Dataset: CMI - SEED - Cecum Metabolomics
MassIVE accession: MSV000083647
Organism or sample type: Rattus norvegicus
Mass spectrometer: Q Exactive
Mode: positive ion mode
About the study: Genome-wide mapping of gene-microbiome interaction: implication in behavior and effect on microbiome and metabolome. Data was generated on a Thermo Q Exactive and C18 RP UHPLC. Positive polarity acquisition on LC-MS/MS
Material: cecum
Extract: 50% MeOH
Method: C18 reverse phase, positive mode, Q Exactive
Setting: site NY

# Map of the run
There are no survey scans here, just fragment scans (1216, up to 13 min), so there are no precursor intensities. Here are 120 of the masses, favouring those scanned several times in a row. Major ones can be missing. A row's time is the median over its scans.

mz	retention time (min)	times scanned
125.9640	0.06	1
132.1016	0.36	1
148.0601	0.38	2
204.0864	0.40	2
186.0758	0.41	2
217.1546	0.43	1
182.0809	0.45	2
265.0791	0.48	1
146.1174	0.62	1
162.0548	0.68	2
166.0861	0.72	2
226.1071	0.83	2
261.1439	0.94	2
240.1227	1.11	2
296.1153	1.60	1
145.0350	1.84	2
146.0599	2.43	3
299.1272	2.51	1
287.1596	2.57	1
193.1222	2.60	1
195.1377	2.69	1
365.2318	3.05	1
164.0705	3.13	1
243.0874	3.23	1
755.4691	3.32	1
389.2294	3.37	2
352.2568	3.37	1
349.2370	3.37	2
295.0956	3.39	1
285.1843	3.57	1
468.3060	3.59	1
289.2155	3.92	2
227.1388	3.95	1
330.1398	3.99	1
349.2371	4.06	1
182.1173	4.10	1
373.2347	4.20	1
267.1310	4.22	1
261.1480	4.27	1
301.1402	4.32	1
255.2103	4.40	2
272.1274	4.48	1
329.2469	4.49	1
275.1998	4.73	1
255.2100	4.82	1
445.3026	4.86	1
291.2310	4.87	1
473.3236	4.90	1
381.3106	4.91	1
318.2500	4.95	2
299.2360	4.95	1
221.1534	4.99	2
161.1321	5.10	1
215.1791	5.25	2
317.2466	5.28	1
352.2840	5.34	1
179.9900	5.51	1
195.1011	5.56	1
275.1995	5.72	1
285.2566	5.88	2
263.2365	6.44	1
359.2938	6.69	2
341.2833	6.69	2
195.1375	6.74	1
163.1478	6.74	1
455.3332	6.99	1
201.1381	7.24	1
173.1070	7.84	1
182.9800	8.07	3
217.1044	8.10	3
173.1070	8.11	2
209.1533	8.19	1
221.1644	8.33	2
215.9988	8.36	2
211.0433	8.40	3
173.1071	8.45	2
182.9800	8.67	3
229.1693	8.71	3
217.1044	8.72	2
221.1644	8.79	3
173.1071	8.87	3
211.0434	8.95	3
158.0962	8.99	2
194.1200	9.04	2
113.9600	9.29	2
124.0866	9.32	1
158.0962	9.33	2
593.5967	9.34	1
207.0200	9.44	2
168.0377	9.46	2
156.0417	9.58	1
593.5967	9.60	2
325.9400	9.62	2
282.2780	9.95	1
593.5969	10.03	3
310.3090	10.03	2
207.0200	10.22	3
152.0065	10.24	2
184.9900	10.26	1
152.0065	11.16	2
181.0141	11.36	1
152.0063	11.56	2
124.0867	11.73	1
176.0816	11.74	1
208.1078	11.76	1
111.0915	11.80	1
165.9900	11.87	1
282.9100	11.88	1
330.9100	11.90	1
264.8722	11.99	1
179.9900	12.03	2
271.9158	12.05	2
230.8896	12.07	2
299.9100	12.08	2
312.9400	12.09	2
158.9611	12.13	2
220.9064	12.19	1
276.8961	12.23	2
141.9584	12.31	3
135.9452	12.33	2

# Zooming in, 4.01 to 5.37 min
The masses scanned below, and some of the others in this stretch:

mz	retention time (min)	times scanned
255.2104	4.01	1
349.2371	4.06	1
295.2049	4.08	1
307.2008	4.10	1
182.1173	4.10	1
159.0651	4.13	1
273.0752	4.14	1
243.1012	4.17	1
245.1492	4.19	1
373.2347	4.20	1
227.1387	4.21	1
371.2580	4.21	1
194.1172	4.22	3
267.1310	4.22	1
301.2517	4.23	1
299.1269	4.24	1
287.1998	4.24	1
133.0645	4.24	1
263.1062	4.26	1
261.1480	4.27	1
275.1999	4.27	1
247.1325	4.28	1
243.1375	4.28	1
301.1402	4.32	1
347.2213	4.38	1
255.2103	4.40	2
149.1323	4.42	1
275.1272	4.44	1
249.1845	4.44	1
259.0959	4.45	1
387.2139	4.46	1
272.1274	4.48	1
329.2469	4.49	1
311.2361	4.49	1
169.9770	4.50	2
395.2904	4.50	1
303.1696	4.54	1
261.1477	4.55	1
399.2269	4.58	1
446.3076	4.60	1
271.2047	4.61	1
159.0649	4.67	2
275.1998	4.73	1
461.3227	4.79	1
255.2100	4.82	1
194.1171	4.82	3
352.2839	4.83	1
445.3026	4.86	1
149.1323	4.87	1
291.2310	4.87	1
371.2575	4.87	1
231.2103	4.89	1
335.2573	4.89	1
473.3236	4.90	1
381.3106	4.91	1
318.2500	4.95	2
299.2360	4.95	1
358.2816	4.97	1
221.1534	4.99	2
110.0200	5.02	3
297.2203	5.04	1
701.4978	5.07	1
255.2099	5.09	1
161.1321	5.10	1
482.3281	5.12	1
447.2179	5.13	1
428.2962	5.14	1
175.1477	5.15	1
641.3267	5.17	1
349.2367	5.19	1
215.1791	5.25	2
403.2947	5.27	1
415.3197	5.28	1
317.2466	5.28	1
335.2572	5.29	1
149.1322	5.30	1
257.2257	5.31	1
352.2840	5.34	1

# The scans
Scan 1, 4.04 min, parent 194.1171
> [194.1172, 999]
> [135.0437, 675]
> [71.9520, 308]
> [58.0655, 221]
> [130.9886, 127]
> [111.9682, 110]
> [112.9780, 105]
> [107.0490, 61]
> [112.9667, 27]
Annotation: C11H16NO2+; most likely C11H16NO2 as [M]+. No structure assigned. Estimated probability 0.81.
Peak assignments: 58.0655 C3H8N+; 107.0490 C7H7O+ loss of C4H9NO; 135.0437 C8H7O2+ loss of C3H9N; 194.1172 C11H16NO2+ (precursor)
Structure candidates for C11H16NO2 [M]+, most likely first: (4-carboxyphenyl)methyl-trimethylazanium, C[N+](C)(C)Cc1ccc(C(=O)O)cc1, p=0.48; (3-carboxyphenyl)methyl-trimethylazanium, C[N+](C)(C)Cc1cccc(C(=O)O)c1, p=0.03; not listed, p=0.49

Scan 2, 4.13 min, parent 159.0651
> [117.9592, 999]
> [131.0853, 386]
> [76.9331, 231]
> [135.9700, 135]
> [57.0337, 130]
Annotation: Tentative composition C7H11O4+. A better scan would help confirm this.

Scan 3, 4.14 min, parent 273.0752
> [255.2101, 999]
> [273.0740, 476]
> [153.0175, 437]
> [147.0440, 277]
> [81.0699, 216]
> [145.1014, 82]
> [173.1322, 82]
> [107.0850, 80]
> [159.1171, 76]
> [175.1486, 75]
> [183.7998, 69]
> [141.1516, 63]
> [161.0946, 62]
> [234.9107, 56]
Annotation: C15H13O5+; most likely C15H12O5 as [M+H]+. No structure assigned.

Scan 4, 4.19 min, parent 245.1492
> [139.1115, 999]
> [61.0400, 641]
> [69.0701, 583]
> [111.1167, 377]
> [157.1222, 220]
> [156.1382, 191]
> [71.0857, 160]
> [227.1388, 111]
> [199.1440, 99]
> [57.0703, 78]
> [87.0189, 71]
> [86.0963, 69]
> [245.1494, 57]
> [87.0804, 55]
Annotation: [M+H]+ of C11H20N2O4; best candidate, uncertain: 2-(carbamoylcarbamoyl)-2-ethyl-3-methylhexanoic acid, CCCC(C)C(CC)(C(=O)O)C(=O)NC(N)=O. Estimated probability 0.67. Likely class: Carboxylic acids and derivatives.
Peak assignments: 57.0703 C4H9+; 69.0701 C5H9+; 71.0857 C5H11+; 86.0963 C5H12N+; 87.0189 C2H3N2O2+; 87.0804 C5H11O+; 111.1167 C8H15+; 139.1115 C9H15O+; 156.1382 C9H18NO+ loss of C2H3NO3; 157.1222 C9H17O2+ loss of C2H4N2O2; 199.1440 C10H19N2O2+ loss of CH2O2; 227.1388 C11H19N2O3+ loss of H2O; 245.1494 C11H21N2O4+ (precursor)
Structure candidates for C11H20N2O4 [M+H]+, most likely first: 2-(carbamoylcarbamoyl)-2-ethyl-3-methylhexanoic acid, CCCC(C)C(CC)(C(=O)O)C(=O)NC(N)=O, p=0.67; not listed, p=0.33

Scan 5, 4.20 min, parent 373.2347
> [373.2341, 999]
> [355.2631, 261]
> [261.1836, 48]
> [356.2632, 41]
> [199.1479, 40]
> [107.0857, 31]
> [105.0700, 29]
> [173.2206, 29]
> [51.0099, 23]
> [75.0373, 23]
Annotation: Tentative composition C21H34NaO4+. A better scan would help confirm this.

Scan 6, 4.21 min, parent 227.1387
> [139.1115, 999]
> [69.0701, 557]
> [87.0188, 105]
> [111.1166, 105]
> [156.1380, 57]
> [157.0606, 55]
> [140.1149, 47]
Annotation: Comes out with scan 4, and together they fit one molecule, C11H20N2O4, as [M+H]+ there and [M+H-H2O]+ here. Without that clue: [M+H]+ of C11H18N2O3; best candidate, uncertain: pentobarbital, CCCC(C)C1(CC)C(=O)NC(=O)NC1=O. Estimated probability 0.66.
Peak assignments: 69.0701 C5H9+; 87.0188 C2H3N2O2+; 111.1166 C8H15+; 139.1115 C9H15O+ loss of C2H4N2O2; 156.1380 C9H18NO+ loss of C2HNO2; 157.0606 C6H9N2O3+ loss of C5H10
Structure candidates for C11H18N2O3 [M+H]+, most likely first: pentobarbital, CCCC(C)C1(CC)C(=O)NC(=O)NC1=O, p=0.66; Amobarbital, CCC1(CCC(C)C)C(=O)N=C(O)NC1=O, p=0.20; not listed, p=0.14

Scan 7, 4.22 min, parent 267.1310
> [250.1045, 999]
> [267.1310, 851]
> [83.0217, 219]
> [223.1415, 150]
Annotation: Appears at about the same time as scan 4, and the two masses fit one molecule, C11H20N2O4, as [M+H]+ there and [M+Na]+ here. So this ion is probably C11H20N2NaO4+.
Peak assignments: 223.1415 C10H20N2NaO2+ loss of CO2; 250.1045 C11H17NNaO4+ loss of NH3; 267.1310 C11H20N2NaO4+ (precursor)
Structure candidates for C11H20N2O4 [M+Na]+, most likely first: 2-(carbamoylcarbamoyl)-2-ethyl-3-methylhexanoic acid, CCCC(C)C(CC)(C(=O)O)C(=O)NC(N)=O, p=0.25; not listed, p=0.75

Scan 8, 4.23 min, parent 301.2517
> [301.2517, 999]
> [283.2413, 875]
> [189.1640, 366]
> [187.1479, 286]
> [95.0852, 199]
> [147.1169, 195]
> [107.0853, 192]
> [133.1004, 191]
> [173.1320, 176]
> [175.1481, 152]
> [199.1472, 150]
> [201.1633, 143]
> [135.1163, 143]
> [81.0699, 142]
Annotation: The ion is C21H33O+. Estimated probability 1.00. Likely class: Steroids and steroid derivatives.
Peak assignments: 81.0699 C6H9+; 95.0852 C7H11+; 107.0853 C8H11+; 133.1004 C10H13+; 135.1163 C10H15+; 147.1169 C11H15+; 173.1320 C13H17+; 175.1481 C13H19+; 187.1479 C14H19+; 189.1640 C14H21+; 199.1472 C15H19+; 201.1633 C15H21+; 283.2413 C21H31+ loss of H2O; 301.2517 C21H33O+ (precursor)

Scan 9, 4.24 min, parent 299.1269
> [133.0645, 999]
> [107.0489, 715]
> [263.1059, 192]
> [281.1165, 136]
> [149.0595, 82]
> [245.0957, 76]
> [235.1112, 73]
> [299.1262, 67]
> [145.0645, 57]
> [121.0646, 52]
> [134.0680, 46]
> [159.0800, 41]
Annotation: [M+H]+ of Enterolactone (C18H18O4); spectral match. O=C1OCC(Cc2cccc(O)c2)C1Cc1cccc(O)c1.
Peak assignments: 107.0489 C7H7O+; 121.0646 C8H9O+; 133.0645 C9H9O+; 145.0645 C10H9O+; 149.0595 C9H9O2+; 159.0800 C11H11O+; 235.1112 C17H15O+ loss of CH2O2 + H2O; 245.0957 C18H13O+ loss of 3 H2O; 263.1059 C18H15O2+ loss of 2 H2O; 281.1165 C18H17O3+ loss of H2O; 299.1262 C18H19O4+ (precursor)

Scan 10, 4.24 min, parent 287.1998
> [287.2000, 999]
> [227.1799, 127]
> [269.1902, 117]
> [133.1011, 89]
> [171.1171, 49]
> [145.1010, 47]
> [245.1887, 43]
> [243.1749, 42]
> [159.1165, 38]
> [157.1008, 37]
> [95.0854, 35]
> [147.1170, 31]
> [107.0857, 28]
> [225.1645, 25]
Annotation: The ion is C19H27O2+. Estimated probability 0.99.
Peak assignments: 95.0854 C7H11+; 107.0857 C8H11+; 133.1011 C10H13+; 145.1010 C11H13+; 147.1170 C11H15+; 157.1008 C12H13+; 159.1165 C12H15+; 171.1171 C13H15+; 227.1799 C17H23+ loss of C2H4O2; 243.1749 C17H23O+ loss of C2H4O; 245.1887 C17H25O+ loss of C2H2O; 269.1902 C19H25O+ loss of H2O; 287.2000 C19H27O2+ (precursor)

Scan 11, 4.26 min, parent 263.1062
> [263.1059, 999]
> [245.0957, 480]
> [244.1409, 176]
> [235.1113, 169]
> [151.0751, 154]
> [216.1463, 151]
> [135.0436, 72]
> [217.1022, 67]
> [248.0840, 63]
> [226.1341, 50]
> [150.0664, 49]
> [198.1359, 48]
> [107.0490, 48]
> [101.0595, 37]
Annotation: Elutes with scan 9, and the two masses fit one molecule, C18H18O4, as [M+H]+ there and [M+H-2H2O]+ here. The ion is then C18H15O2+.
Peak assignments: 107.0490 C7H7O+; 135.0436 C8H7O2+; 150.0664 C9H10O2+•; 235.1113 C17H15O+ loss of CO; 245.0957 C18H13O+ loss of H2O; 263.1059 C18H15O2+ (precursor)

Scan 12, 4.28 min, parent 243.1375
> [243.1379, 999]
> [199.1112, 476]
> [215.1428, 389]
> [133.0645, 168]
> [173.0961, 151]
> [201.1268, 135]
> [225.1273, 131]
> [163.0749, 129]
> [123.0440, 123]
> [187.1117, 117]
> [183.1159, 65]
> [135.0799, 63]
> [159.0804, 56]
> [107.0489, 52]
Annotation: The ion is C16H19O2+. Estimated probability 1.00.
Peak assignments: 107.0489 C7H7O+; 123.0440 C7H7O2+; 133.0645 C9H9O+; 135.0799 C9H11O+; 159.0804 C11H11O+ loss of C5H8O; 163.0749 C10H11O2+ loss of C6H8; 173.0961 C12H13O+ loss of C4H6O; 183.1159 C14H15+ loss of C2H4O2; 187.1117 C13H15O+ loss of C3H4O; 199.1112 C14H15O+ loss of C2H4O; 201.1268 C14H17O+ loss of C2H2O; 215.1428 C15H19O+ loss of CO; 225.1273 C16H17O+ loss of H2O; 243.1379 C16H19O2+ (precursor)

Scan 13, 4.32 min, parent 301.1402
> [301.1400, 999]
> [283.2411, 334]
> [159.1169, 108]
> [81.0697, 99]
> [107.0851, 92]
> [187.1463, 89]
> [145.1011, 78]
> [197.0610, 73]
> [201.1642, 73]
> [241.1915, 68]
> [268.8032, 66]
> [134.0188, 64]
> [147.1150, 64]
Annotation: Tentative composition C16H22NaO4+.

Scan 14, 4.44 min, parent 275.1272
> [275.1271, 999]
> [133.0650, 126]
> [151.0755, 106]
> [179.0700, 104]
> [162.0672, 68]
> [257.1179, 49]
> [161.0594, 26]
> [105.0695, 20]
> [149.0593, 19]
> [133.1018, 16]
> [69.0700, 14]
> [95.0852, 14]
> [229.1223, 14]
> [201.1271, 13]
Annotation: The ion is C16H19O4+. Estimated probability 0.99.
Peak assignments: 69.0700 C5H9+; 95.0852 C7H11+; 105.0695 C8H9+; 133.0650 C9H9O+; 133.1018 C10H13+; 149.0593 C9H9O2+; 151.0755 C9H11O2+; 161.0594 C10H9O2+; 162.0672 C10H10O2+•; 179.0700 C10H11O3+ loss of C6H8O; 201.1271 C14H17O+ loss of C2H2O3; 229.1223 C15H17O2+ loss of CH2O2; 257.1179 C16H17O3+ loss of H2O; 275.1271 C16H19O4+ (precursor)

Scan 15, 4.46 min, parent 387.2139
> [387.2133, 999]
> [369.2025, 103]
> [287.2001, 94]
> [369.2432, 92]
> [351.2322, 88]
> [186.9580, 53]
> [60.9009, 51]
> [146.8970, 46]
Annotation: C21H32NaO5+; most likely C21H32O5 as [M+Na]+. No structure assigned.

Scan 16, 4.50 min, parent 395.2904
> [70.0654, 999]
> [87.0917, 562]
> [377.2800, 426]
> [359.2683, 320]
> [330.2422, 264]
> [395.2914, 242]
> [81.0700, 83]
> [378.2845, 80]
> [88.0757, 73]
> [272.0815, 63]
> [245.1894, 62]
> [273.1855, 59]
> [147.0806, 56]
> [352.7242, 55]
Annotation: C22H39N2O4+; most likely C22H38N2O4 as [M+H]+. No structure assigned. Estimated probability 0.82.
Peak assignments: 70.0654 C4H8N+; 81.0700 C6H9+; 87.0917 C4H11N2+; 88.0757 C4H10NO+; 147.0806 C10H11O+; 245.1894 C17H25O+; 330.2422 C21H32NO2+; 359.2683 C22H35N2O2+ loss of 2 H2O; 377.2800 C22H37N2O3+ loss of H2O; 395.2914 C22H39N2O4+ (precursor)

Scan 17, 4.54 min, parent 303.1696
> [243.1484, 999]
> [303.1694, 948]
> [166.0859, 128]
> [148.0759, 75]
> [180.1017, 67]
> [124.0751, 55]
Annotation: [M+H]+ of C17H22N2O3; a weak lead is CCC1=C(C)C(=O)NC1=Cc1[nH]c(C)c(CCC(=O)O)c1C or something close to it. Estimated probability 0.51.
Peak assignments: 124.0751 C7H10NO+; 148.0759 C9H10NO+; 166.0859 C9H12NO2+; 180.1017 C10H14NO2+; 243.1484 C15H19N2O+ loss of C2H4O2; 303.1694 C17H23N2O3+ (precursor)
Structure candidates for C17H22N2O3 [M+H]+, most likely first: CCC1=C(C)C(=O)NC1=Cc1[nH]c(C)c(CCC(=O)O)c1C, p=0.29; CCC1=C(CC)C(=Cc2[nH]cc(CCC(=O)O)c2C)NC1=O, p=0.05; CCC1=C(C)C(=O)NC1=Cc1cc(C)c(CCCC(=O)O)[nH]1, p=0.04; not listed, p=0.62

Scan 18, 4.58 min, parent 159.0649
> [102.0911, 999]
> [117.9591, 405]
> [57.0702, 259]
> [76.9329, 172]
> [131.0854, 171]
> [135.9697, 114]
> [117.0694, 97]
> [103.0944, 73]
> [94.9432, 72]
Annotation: Reads as inorganic or metal-containing ion. A better scan would help confirm this. Estimated probability 0.78.

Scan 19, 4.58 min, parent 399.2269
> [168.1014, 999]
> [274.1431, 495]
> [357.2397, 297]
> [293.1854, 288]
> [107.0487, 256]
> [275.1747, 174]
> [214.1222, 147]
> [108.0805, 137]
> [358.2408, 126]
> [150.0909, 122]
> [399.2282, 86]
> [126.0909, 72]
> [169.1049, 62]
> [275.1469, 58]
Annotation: C23H31N2O4+; most likely C23H30N2O4 as [M+H]+. No structure assigned. A better scan would help confirm this. Estimated probability 0.79.
Peak assignments: 107.0487 C7H7O+; 108.0805 C7H10N+; 126.0909 C7H12NO+; 150.0909 C9H12NO+; 168.1014 C9H14NO2+; 214.1222 C14H16NO+; 274.1431 C16H20NO3+; 275.1747 C16H23N2O2+; 293.1854 C16H25N2O3+; 399.2282 C23H31N2O4+ (precursor)

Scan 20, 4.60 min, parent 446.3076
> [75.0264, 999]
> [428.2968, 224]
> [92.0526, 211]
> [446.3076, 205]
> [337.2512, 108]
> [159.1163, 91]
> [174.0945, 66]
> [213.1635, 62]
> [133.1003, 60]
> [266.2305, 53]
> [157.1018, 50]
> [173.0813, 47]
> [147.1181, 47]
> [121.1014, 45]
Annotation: Tentative composition C27H44NO2S+. Estimated probability 0.72.
Peak assignments: 75.0264 C3H7S+; 92.0526 C3H10NS+; 121.1014 C9H13+; 133.1003 C10H13+; 157.1018 C12H13+; 159.1163 C12H15+; 174.0945 C8H16NOS+; 213.1635 C16H21+; 337.2512 C24H33O+; 428.2968 C27H42NOS+ loss of H2O; 446.3076 C27H44NO2S+ (precursor)
Structure candidates, most likely first: CSCCNC(=O)CCC(C)C1CCC2C3C(O)C(O)C4CC(O)CCC4(C)C3CCC12C as [M+H-2H2O]+, p=0.17; CSCCNC(=O)CCC(C)C1CCC2C3C(O)CC4CC(=O)CCC4(C)C3CCC12C as [M+H-H2O]+ (in silico), p=0.06; not listed, p=0.77

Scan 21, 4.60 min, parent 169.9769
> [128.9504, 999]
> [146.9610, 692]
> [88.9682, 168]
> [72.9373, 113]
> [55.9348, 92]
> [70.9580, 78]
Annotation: Reads as inorganic or metal-containing ion. Estimated probability 0.80.

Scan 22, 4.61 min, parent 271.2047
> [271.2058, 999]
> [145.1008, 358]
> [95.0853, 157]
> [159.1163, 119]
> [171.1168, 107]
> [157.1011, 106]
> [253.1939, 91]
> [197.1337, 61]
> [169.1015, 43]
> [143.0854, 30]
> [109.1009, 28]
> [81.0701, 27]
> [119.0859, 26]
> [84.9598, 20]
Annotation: The ion is C19H27O+. Estimated probability 1.00.
Peak assignments: 81.0701 C6H9+; 95.0853 C7H11+; 109.1009 C8H13+; 119.0859 C9H11+; 143.0854 C11H11+; 145.1008 C11H13+; 157.1011 C12H13+; 159.1163 C12H15+; 169.1015 C13H13+; 171.1168 C13H15+; 253.1939 C19H25+ loss of H2O; 271.2058 C19H27O+ (precursor)

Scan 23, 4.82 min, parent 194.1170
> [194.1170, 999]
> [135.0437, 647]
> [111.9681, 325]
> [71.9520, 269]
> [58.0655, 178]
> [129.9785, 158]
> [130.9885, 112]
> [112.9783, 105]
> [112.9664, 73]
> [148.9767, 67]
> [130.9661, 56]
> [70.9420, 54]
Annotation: C11H16NO2+; most likely C11H16NO2 as [M]+. No structure assigned.

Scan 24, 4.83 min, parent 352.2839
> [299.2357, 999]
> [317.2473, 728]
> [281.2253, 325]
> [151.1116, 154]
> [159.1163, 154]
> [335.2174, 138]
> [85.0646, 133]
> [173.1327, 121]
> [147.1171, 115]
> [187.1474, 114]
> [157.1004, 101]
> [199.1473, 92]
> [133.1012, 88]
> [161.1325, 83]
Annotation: The ion is C21H38NO3+. Estimated probability 1.00.
Peak assignments: 85.0646 C5H9O+; 133.1012 C10H13+; 147.1171 C11H15+; 151.1116 C10H15O+; 157.1004 C12H13+; 159.1163 C12H15+; 161.1325 C12H17+; 173.1327 C13H17+; 187.1474 C14H19+; 281.2253 C21H29+; 299.2357 C21H31O+ loss of 2 H2O + NH3; 317.2473 C21H33O2+ loss of H2O + NH3

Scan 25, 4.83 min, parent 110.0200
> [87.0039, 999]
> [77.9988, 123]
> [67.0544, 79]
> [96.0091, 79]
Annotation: Reads as inorganic or metal-containing ion. A better scan would help confirm this. Estimated probability 0.90.

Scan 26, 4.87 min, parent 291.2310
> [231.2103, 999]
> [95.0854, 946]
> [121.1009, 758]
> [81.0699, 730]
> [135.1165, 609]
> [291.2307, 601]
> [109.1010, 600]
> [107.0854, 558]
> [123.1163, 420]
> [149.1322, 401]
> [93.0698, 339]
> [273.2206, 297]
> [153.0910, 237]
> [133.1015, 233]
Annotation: The ion is C19H31O2+. Estimated probability 0.99.
Peak assignments: 81.0699 C6H9+; 93.0698 C7H9+; 95.0854 C7H11+; 107.0854 C8H11+; 109.1010 C8H13+; 121.1009 C9H13+; 123.1163 C9H15+; 133.1015 C10H13+; 135.1165 C10H15+; 149.1322 C11H17+; 153.0910 C9H13O2+; 231.2103 C17H27+ loss of C2H4O2; 273.2206 C19H29O+ loss of H2O; 291.2307 C19H31O2+ (precursor)
Structure candidates, most likely first: CC12CCC3C(CCC4CCCCC43C)C1CC(=O)OC2 as [M+H]+, p=0.24; CC1(O)CCC2C(CCC3CCCCC32C)C1CCC(=O)O as [M+H-H2O]+, p=0.03; not listed, p=0.73

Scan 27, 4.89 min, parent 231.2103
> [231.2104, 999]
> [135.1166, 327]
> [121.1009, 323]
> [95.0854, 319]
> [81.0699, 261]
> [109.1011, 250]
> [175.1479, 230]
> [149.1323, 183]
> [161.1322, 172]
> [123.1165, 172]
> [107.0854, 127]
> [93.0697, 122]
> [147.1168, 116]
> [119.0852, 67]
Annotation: The ion is C17H27+. Estimated probability 1.00.
Peak assignments: 81.0699 C6H9+; 93.0697 C7H9+; 95.0854 C7H11+; 107.0854 C8H11+; 109.1011 C8H13+; 119.0852 C9H11+; 121.1009 C9H13+; 123.1165 C9H15+; 135.1166 C10H15+ loss of C7H12; 147.1168 C11H15+ loss of C6H12; 149.1323 C11H17+ loss of C6H10; 161.1322 C12H17+ loss of C5H10; 175.1479 C13H19+ loss of C4H8; 231.2104 C17H27+ (precursor)

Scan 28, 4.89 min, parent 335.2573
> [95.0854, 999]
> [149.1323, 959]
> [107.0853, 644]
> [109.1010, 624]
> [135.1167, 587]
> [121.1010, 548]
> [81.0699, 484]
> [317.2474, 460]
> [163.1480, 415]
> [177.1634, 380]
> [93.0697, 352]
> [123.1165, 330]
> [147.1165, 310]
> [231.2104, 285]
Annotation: The ion is C21H35O3+. Estimated probability 1.00.
Peak assignments: 81.0699 C6H9+; 93.0697 C7H9+; 95.0854 C7H11+; 107.0853 C8H11+; 109.1010 C8H13+; 121.1010 C9H13+; 123.1165 C9H15+; 135.1167 C10H15+; 147.1165 C11H15+; 149.1323 C11H17+; 163.1480 C12H19+; 177.1634 C13H21+; 231.2104 C17H27+; 317.2474 C21H33O2+ loss of H2O

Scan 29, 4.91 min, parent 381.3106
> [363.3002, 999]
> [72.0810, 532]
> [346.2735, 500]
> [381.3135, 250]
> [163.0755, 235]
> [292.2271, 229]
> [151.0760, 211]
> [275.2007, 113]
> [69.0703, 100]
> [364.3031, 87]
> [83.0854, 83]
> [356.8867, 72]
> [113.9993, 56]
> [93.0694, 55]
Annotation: C22H41N2O3+; most likely C22H40N2O3 as [M+H]+. No structure assigned. Estimated probability 0.93.
Peak assignments: 69.0703 C5H9+; 72.0810 C4H10N+; 83.0854 C6H11+; 93.0694 C7H9+; 151.0760 C9H11O2+; 163.0755 C10H11O2+; 292.2271 C18H30NO2+ loss of C4H11NO; 346.2735 C22H36NO2+ loss of H2O + NH3; 363.3002 C22H39N2O2+ loss of H2O; 381.3135 C22H41N2O3+ (precursor)

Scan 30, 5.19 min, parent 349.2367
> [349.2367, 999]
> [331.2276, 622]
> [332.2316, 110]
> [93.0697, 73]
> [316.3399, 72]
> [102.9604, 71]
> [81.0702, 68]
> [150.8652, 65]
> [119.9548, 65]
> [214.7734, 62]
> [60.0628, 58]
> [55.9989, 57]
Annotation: The ion is C21H33O4+. Estimated probability 0.97.
Peak assignments: 81.0702 C6H9+; 93.0697 C7H9+; 331.2276 C21H31O3+ loss of H2O; 349.2367 C21H33O4+ (precursor)
Structure candidates for C21H32O4 [M+H]+, most likely first: CCC(C)C(O)=C1C(=O)C(CC=C(C)C)C(C(O)CC=C(C)C)C1=O, p=0.10; Cannabiripsol, CCCCCc1cc(O)c2c(c1)OC(C)(C)C1CCC(C)(O)C(O)C21, p=0.07; not listed, p=0.83

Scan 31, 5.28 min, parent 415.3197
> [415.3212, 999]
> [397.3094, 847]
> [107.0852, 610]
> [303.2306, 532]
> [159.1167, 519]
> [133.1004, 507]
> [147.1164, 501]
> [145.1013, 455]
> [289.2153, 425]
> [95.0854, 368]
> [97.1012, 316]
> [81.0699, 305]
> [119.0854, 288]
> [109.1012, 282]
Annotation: The ion is C27H43O3+. Estimated probability 1.00.
Peak assignments: 81.0699 C6H9+; 95.0854 C7H11+; 97.1012 C7H13+; 107.0852 C8H11+; 109.1012 C8H13+; 119.0854 C9H11+; 133.1004 C10H13+; 145.1013 C11H13+; 147.1164 C11H15+; 159.1167 C12H15+; 289.2153 C19H29O2+; 303.2306 C20H31O2+; 397.3094 C27H41O2+ loss of H2O; 415.3212 C27H43O3+ (precursor)

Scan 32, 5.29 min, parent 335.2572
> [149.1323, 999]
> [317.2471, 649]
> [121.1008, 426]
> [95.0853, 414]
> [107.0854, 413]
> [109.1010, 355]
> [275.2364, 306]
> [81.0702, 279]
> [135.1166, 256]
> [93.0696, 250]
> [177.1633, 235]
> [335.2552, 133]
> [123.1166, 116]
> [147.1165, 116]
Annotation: The ion is C21H35O3+. Estimated probability 0.99.
Peak assignments: 81.0702 C6H9+; 93.0696 C7H9+; 95.0853 C7H11+; 107.0854 C8H11+; 109.1010 C8H13+; 121.1008 C9H13+; 123.1166 C9H15+; 135.1166 C10H15+; 147.1165 C11H15+; 149.1323 C11H17+; 177.1633 C13H21+; 275.2364 C19H31O+ loss of C2H4O2; 317.2471 C21H33O2+ loss of H2O; 335.2552 C21H35O3+ (precursor)

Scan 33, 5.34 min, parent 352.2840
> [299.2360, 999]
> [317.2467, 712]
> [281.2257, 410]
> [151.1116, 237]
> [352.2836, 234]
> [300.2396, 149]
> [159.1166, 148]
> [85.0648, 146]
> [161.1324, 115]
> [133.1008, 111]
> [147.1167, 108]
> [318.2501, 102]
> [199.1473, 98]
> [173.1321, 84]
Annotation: C21H38NO3+; most likely C21H34O3 as [M+NH4]+. No structure assigned. Estimated probability 0.93.
Peak assignments: 85.0648 C5H9O+; 133.1008 C10H13+; 147.1167 C11H15+; 151.1116 C10H15O+; 159.1166 C12H15+; 161.1324 C12H17+; 173.1321 C13H17+; 281.2257 C21H29+; 299.2360 C21H31O+ loss of 2 H2O + NH3; 317.2467 C21H33O2+ loss of H2O + NH3; 352.2836 C21H38NO3+ (precursor)
Structure candidates for C21H34O3 [M+NH4]+, most likely first: 5alpha-pregnan-3alpha,11beta-diol-20-one, CC(=O)C1CCC2C3CCC4CC(O)CCC4(C)C3C(O)CC12C, p=0.14; CC(=O)C1CCC2C3CC(O)C4CC(O)CCC4(C)C3CCC12C, p=0.10; 3alpha,12alpha-Dihydroxy-5beta-pregnan-20-one, CC(=O)C1CCC2C3CCC4CC(O)CCC4(C)C3CC(O)C12C, p=0.04; CC(=O)C1(O)CCC2C3CCC4CC(O)CCC4(C)C3CCC21C, p=0.04; not listed, p=0.68

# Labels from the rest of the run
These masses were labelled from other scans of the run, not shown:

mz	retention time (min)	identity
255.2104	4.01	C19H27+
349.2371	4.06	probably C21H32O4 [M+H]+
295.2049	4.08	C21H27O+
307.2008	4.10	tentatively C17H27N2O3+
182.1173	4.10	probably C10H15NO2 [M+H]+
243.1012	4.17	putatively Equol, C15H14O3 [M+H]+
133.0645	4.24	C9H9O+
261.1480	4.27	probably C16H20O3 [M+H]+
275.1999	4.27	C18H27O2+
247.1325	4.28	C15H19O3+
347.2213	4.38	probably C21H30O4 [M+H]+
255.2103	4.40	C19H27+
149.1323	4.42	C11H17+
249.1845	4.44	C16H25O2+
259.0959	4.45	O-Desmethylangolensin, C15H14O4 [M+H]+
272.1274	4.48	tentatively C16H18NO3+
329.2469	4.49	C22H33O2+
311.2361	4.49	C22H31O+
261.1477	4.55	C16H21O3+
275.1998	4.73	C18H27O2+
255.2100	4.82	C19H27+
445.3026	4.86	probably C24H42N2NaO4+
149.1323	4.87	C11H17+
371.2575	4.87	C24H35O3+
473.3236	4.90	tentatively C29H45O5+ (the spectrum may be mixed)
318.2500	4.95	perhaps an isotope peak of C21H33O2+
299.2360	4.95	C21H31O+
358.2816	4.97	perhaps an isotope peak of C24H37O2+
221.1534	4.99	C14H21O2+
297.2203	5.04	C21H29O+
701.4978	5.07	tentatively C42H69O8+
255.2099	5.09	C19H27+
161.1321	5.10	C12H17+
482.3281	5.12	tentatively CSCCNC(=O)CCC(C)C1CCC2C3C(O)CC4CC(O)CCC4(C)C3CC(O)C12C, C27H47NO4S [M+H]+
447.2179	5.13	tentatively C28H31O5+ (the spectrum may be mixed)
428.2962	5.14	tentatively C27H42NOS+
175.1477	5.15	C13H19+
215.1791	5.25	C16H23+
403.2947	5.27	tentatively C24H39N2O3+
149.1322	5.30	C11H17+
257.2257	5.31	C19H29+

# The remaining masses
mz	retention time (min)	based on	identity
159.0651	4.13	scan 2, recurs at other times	tentatively C7H11O4+ (perhaps background, or a peak's tail)
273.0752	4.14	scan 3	probably C15H12O5 [M+H]+
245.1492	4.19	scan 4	tentatively 2-(carbamoylcarbamoyl)-2-ethyl-3-methylhexanoic acid, C11H20N2O4 [M+H]+
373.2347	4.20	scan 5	tentatively C21H34NaO4+
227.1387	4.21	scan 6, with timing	tentatively pentobarbital, C11H18N2O3 [M+H]+, though it may just be [M+H-H2O]+ of the molecule that gives 245.1492 (C11H20N2O4)
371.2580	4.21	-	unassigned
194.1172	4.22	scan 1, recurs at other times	probably C11H16NO2 [M]+ (perhaps background, or a peak's tail)
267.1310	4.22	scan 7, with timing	probably [M+Na]+ of the molecule that gives 245.1492 (C11H20N2O4)
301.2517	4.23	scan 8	C21H33O+
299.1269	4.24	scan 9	putatively Enterolactone, C18H18O4 [M+H]+
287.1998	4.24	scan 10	C19H27O2+
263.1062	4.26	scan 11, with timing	probably [M+H-2H2O]+ of the molecule that gives 299.1269 (putatively Enterolactone)
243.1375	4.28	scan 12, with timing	probably [M+H-H2O]+ of the molecule that gives 261.1480 (C16H20O3)
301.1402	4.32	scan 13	tentatively C16H22NaO4+
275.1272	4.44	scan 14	C16H19O4+
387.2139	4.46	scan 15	probably C21H32O5 [M+Na]+
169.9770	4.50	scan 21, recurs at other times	probably an inorganic or metal-containing ion (perhaps background, or a peak's tail)
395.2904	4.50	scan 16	probably C22H38N2O4 [M+H]+
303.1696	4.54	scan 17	tentatively CCC1=C(C)C(=O)NC1=Cc1[nH]c(C)c(CCC(=O)O)c1C or an isomer, C17H22N2O3 [M+H]+
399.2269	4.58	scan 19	probably C23H30N2O4 [M+H]+
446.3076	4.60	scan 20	tentatively C27H44NO2S+
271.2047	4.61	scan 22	C19H27O+
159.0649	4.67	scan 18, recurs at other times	probably an inorganic or metal-containing ion (perhaps background, or a peak's tail)
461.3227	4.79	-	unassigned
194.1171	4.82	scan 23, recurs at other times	probably C11H16NO2 [M]+ (perhaps background, or a peak's tail)
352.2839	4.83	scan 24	C21H38NO3+
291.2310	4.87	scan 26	C19H31O2+
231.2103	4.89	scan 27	C17H27+
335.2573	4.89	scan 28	C21H35O3+
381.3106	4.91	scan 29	probably C22H40N2O3 [M+H]+
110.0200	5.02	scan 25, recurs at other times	probably an inorganic or metal-containing ion (perhaps background, or a peak's tail)
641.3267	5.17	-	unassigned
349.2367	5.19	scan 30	C21H33O4+
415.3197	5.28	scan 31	C27H43O3+
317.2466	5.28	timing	probably [M+H-H2O]+ of the molecule that gives 352.2840 (C21H34O3)
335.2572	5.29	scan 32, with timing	probably [M+H]+ of the molecule that gives 352.2840 (C21H34O3)
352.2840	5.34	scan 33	probably C21H34O3 [M+NH4]+

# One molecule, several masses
- At 4.19 min, 2 masses probably come from one molecule, tentatively 2-(carbamoylcarbamoyl)-2-ethyl-3-methylhexanoic acid (C11H20N2O4): 245.1492 [M+H]+ and 267.1310 [M+Na]+.
- At 4.24 min, 2 masses probably come from one molecule, putatively Enterolactone (C18H18O4): 299.1269 [M+H]+ and 263.1062 [M+H-2H2O]+.
- At 4.27 min, 2 masses probably come from one molecule, C16H20O3: 261.1480 [M+H]+ and 243.1375 [M+H-H2O]+.
- At 5.34 min, 3 masses probably come from one molecule, C21H34O3: 352.2840 [M+NH4]+, 335.2572 [M+H]+ and 317.2466 [M+H-H2O]+.